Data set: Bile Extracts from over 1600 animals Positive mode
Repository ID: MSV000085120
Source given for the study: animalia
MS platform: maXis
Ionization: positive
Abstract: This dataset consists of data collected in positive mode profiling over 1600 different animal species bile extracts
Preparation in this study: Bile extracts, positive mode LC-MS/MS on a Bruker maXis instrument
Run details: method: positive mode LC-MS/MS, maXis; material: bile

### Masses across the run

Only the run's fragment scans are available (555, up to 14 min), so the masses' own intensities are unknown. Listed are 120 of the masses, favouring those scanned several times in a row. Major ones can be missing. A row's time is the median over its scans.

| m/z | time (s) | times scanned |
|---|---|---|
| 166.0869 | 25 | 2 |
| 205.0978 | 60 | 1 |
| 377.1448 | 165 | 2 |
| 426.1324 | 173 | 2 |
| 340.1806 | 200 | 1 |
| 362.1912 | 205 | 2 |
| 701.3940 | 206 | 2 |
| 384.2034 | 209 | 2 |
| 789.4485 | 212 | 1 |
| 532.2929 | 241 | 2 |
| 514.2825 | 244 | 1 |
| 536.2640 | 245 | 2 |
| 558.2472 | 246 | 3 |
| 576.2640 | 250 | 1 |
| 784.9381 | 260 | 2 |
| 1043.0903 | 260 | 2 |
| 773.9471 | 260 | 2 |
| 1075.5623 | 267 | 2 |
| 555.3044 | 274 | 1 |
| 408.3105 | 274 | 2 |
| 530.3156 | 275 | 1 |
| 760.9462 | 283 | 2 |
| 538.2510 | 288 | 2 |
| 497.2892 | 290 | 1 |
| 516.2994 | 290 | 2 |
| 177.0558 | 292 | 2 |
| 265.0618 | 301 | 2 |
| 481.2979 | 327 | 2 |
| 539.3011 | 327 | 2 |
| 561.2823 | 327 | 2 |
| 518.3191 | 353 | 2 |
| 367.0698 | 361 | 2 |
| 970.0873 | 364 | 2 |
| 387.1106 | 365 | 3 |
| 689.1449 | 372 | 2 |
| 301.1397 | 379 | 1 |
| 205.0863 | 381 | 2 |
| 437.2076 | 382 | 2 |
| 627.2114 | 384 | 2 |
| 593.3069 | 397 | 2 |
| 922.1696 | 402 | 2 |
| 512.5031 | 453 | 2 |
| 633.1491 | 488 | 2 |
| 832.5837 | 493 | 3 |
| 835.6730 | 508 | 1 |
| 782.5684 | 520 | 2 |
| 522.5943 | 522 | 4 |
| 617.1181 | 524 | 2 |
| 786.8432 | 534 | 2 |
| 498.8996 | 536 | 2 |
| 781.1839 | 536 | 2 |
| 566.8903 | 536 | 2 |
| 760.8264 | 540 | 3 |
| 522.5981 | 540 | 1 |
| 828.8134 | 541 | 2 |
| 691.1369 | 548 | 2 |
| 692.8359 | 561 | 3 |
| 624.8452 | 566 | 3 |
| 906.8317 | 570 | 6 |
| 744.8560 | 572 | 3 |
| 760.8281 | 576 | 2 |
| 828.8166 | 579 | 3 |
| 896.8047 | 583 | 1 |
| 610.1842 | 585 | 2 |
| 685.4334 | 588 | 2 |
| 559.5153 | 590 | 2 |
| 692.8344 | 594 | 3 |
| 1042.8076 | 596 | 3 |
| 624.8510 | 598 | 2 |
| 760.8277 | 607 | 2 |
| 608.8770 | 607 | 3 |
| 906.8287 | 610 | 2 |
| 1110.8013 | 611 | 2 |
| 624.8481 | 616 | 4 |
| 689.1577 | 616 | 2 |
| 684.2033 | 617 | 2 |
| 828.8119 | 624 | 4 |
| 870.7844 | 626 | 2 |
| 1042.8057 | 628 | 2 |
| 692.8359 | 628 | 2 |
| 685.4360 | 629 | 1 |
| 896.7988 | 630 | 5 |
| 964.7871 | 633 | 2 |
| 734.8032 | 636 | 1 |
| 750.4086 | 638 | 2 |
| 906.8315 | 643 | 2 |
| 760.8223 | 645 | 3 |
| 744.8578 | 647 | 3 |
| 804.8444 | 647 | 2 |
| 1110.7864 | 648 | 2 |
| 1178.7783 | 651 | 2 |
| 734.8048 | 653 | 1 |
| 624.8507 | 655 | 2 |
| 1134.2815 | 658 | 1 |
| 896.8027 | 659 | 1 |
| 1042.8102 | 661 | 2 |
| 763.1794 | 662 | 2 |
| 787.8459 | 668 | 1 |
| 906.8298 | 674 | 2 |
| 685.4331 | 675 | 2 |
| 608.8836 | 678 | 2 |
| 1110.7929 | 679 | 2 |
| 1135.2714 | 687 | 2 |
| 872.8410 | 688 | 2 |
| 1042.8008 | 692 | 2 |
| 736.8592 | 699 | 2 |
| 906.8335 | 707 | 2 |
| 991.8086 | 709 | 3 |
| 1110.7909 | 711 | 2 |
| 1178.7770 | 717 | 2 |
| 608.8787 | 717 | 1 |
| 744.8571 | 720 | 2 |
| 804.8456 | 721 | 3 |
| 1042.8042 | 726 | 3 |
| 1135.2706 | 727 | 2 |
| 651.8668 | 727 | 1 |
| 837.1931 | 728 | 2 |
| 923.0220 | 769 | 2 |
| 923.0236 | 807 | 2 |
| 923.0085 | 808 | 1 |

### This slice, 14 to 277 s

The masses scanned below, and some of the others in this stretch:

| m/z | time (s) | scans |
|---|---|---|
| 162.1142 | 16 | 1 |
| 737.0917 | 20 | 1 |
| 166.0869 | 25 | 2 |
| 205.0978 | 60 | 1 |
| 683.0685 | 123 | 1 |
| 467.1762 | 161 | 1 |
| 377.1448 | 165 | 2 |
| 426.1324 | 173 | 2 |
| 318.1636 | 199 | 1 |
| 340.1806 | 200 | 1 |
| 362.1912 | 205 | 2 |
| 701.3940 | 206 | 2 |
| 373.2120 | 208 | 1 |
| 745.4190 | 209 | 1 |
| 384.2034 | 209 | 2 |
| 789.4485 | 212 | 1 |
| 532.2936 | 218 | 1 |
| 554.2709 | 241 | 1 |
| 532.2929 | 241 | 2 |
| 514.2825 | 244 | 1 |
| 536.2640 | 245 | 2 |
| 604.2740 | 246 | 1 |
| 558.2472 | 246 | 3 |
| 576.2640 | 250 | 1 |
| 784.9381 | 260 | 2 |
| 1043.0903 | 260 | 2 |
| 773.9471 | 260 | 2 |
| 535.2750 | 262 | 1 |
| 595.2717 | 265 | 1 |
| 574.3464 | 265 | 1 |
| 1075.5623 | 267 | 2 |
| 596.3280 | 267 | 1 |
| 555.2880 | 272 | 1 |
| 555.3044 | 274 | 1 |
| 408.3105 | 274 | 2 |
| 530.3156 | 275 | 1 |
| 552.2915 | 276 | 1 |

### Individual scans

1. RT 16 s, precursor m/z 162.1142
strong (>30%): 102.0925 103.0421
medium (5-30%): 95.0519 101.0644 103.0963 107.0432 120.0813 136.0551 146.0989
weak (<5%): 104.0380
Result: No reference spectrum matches. No confident formula. Losses from the precursor: C3H9N to 103.0421, C2H4O2 to 102.0925. Fragments with one fitting formula: 120.0813 C8H10N+, 102.0925 C5H12NO+.

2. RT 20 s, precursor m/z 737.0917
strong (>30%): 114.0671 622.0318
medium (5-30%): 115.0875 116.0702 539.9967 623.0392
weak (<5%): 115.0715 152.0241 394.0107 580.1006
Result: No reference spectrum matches. No confident formula. Fragments with one fitting formula: 116.0702 C5H10NO2+, 115.0875 C5H11N2O+.

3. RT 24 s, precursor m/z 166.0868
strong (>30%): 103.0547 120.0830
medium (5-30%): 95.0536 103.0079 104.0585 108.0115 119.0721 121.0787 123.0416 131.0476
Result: Tentative composition C9H12NO2+. A better scan would help confirm this.

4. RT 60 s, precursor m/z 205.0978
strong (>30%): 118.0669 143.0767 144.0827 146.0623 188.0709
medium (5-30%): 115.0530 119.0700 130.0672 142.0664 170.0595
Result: Composition C11H13N2O2+; not identified further. A better scan would help confirm this. Some main peaks are unassigned, so the spectrum may be mixed.

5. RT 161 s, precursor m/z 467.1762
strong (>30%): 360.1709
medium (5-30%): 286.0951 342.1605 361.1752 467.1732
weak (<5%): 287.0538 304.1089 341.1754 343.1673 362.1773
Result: C21H28FN4O5S+; most likely C21H27FN4O5S as [M+H]+. No structure assigned.
Possible structures for C21H27FN4O5S [M+H]+ (probability): CCN1CCN(c2cc3c(cc2F)c(=O)c(C(=O)NCCS(=O)(=O)O)cn3C2CC2)CC1 (in silico), p=0.17; none of these, p=0.83

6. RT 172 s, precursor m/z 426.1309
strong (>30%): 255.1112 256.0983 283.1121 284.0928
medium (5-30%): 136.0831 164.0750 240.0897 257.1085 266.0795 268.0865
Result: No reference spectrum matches. Tentative formulas, best first: C18H24N3O7S+, score 0.13.

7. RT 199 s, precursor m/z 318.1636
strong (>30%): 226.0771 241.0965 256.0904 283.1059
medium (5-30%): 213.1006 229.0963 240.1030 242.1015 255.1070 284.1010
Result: Probably not a sample metabolite as such: calcium adduct ion, CaC13H30N2O2S+.

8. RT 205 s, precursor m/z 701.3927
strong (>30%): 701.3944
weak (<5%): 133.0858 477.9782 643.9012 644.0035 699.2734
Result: Tentative composition C30H62NaO16+. This ion alone may not settle the call.

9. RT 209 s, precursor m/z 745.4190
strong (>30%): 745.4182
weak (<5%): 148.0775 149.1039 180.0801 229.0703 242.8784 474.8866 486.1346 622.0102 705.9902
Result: Tentative composition C32H66NaO17+. This ion alone may not settle the call.

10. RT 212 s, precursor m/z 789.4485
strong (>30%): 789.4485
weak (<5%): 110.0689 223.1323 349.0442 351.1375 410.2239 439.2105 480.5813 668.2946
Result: C38H61N8O10+; most likely C38H60N8O10 as [M+H]+. No structure assigned. Likely class: Polypeptides. A better scan would help confirm this.
Fragment ions: m/z 223.1323 C13H19O3+; m/z 789.4485 C38H61N8O10+ (precursor)

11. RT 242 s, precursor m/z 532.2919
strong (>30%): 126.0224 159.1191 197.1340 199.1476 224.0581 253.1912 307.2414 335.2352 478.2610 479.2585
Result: C26H46NO8S+; most likely C26H45NO8S as [M+H]+. No structure assigned. Likely class: Steroids and steroid derivatives.
Fragment ions: m/z 126.0224 C2H8NO3S+; m/z 159.1191 C9H19S+; m/z 199.1476 C15H19+; m/z 224.0581 C7H14NO5S+; m/z 307.2414 C23H31+; m/z 335.2352 C24H31O+; m/z 478.2610 C26H40NO5S+ (loss of 3 H2O)
Possible structures for C26H45NO8S [M+H]+ (probability): CC(CC(O)C(=O)NCCS(=O)(=O)O)C1CCC2C3C(O)CC4CC(O)CCC4(C)C3CC(O)C12C, p=0.45; CC(CC(O)C(=O)NCCS(=O)(=O)O)C1CC(O)C2C3C(O)CC4CC(O)CCC4(C)C3CCC12C, p=0.07; none of these, p=0.48

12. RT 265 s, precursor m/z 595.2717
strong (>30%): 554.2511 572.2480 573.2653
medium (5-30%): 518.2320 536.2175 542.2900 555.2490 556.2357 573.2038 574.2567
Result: Tentative composition C29H48KO8S+. This ion alone may not settle the call. Some main peaks are unassigned, so the spectrum may be mixed.

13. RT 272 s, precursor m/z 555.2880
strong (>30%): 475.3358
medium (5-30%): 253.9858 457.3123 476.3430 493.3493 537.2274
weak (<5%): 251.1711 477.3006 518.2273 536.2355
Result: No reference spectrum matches. No confident formula. Losses from the precursor: SO3 to 475.3358, H3PO4 to 457.3123.

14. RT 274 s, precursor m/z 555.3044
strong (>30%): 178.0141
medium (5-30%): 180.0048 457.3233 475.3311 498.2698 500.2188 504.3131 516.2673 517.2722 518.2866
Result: Tentative composition C26H48N2NaO7S+. This ion alone may not settle the call.

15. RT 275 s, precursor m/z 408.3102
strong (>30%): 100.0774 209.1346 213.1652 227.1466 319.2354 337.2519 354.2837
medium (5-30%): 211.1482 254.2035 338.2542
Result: Tentative composition C24H42NO4+. A better scan would help confirm this. Some main peaks are unassigned, so the spectrum may be mixed.

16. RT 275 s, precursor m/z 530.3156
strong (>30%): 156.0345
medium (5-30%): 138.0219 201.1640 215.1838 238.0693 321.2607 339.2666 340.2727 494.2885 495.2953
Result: C27H48NO7S+; most likely C27H47NO7S as [M+H]+. No structure assigned. Likely class: Steroids and steroid derivatives.
Fragment ions: m/z 138.0219 C3H8NO3S+; m/z 201.1640 C15H21+; m/z 215.1838 C13H27S+; m/z 339.2666 C24H35O+; m/z 494.2885 C27H44NO5S+ (loss of 2 H2O)
Possible structures for C27H47NO7S [M+H]+ (probability): CC(CCC(=O)NC(CO)CS(=O)(=O)O)C1CCC2C3CCC4CC(O)CCC4(C)C3CC(O)C12C, p=0.13; CC(CCC(=O)NC(CO)CS(=O)(=O)O)C1CCC2C3C(O)CC4CC(O)CCC4(C)C3CCC12C (in silico), p=0.10; CC(CCC(=O)NCC(O)CS(=O)(=O)O)C1CCC2C3C(O)CC4CC(O)CCC4(C)C3CCC12C (in silico), p=0.04; none of these, p=0.73

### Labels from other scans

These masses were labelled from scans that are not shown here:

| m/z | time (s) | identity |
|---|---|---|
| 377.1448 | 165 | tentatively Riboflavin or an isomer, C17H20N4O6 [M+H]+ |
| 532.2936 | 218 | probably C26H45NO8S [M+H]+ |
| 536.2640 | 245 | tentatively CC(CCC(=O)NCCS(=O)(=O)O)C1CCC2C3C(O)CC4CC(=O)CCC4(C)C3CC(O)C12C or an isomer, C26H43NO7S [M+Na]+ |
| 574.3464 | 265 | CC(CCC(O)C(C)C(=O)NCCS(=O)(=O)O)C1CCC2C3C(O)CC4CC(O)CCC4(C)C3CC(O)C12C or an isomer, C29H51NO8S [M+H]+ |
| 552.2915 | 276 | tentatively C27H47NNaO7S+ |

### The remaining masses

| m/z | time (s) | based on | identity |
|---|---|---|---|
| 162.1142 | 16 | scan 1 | no label |
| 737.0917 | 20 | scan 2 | no label |
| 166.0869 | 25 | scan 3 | tentatively C9H12NO2+ |
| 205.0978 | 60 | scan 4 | probably C11H13N2O2+ (the spectrum may be mixed) |
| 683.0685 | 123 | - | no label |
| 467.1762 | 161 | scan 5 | probably C21H27FN4O5S [M+H]+ |
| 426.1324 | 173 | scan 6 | no label |
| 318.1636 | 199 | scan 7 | probably a calcium adduct ion |
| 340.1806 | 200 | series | probably a PEG-type polymer or detergent, in a series with steps of C2H4O |
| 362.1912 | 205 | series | probably a PEG-type polymer or detergent, in a series with steps of C2H4O |
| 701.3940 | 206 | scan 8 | tentatively C30H62NaO16+ |
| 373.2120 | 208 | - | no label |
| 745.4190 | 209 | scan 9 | tentatively C32H66NaO17+ |
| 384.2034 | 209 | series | probably a PEG-type polymer or detergent, in a series with steps of C2H4O |
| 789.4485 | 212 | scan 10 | probably C38H60N8O10 [M+H]+ |
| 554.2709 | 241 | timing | probably [M+Na]+ of the molecule that gives 532.2929 (C26H45NO8S) |
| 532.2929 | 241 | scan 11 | probably C26H45NO8S [M+H]+ |
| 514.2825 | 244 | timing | probably [M+H]+ of the molecule that gives 536.2640 (C26H43NO7S) |
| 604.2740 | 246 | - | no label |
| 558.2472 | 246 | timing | probably [M+2Na-H]+ of the molecule that gives 536.2640 (C26H43NO7S) |
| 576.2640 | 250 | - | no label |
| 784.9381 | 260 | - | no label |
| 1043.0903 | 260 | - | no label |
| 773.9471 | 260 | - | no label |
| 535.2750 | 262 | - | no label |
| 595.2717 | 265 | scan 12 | tentatively C29H48KO8S+ (the spectrum may be mixed) |
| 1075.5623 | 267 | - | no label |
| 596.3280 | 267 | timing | probably [M+Na]+ of the molecule that gives 574.3464 (C29H51NO8S) |
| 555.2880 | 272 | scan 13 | no label |
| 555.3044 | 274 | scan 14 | tentatively C26H48N2NaO7S+ |
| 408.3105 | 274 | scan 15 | tentatively C24H42NO4+ (the spectrum may be mixed) |
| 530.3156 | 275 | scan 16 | probably C27H47NO7S [M+H]+ |

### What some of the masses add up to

- At 241 s, 2 masses probably come from one molecule, C26H45NO8S: 532.2929 [M+H]+ and 554.2709 [M+Na]+.
- At 245 s, 3 masses probably come from one molecule, tentatively CC(CCC(=O)NCCS(=O)(=O)O)C1CCC2C3C(O)CC4CC(=O)CCC4(C)C3CC(O)C12C or an isomer (C26H43NO7S): 536.2640 [M+Na]+, 514.2825 [M+H]+ and 558.2472 [M+2Na-H]+.
- At 265 s, 2 masses probably come from one molecule, CC(CCC(O)C(C)C(=O)NCCS(=O)(=O)O)C1CCC2C3C(O)CC4CC(O)CCC4(C)C3CC(O)C12C or an isomer (C29H51NO8S): 574.3464 [M+H]+ and 596.3280 [M+Na]+.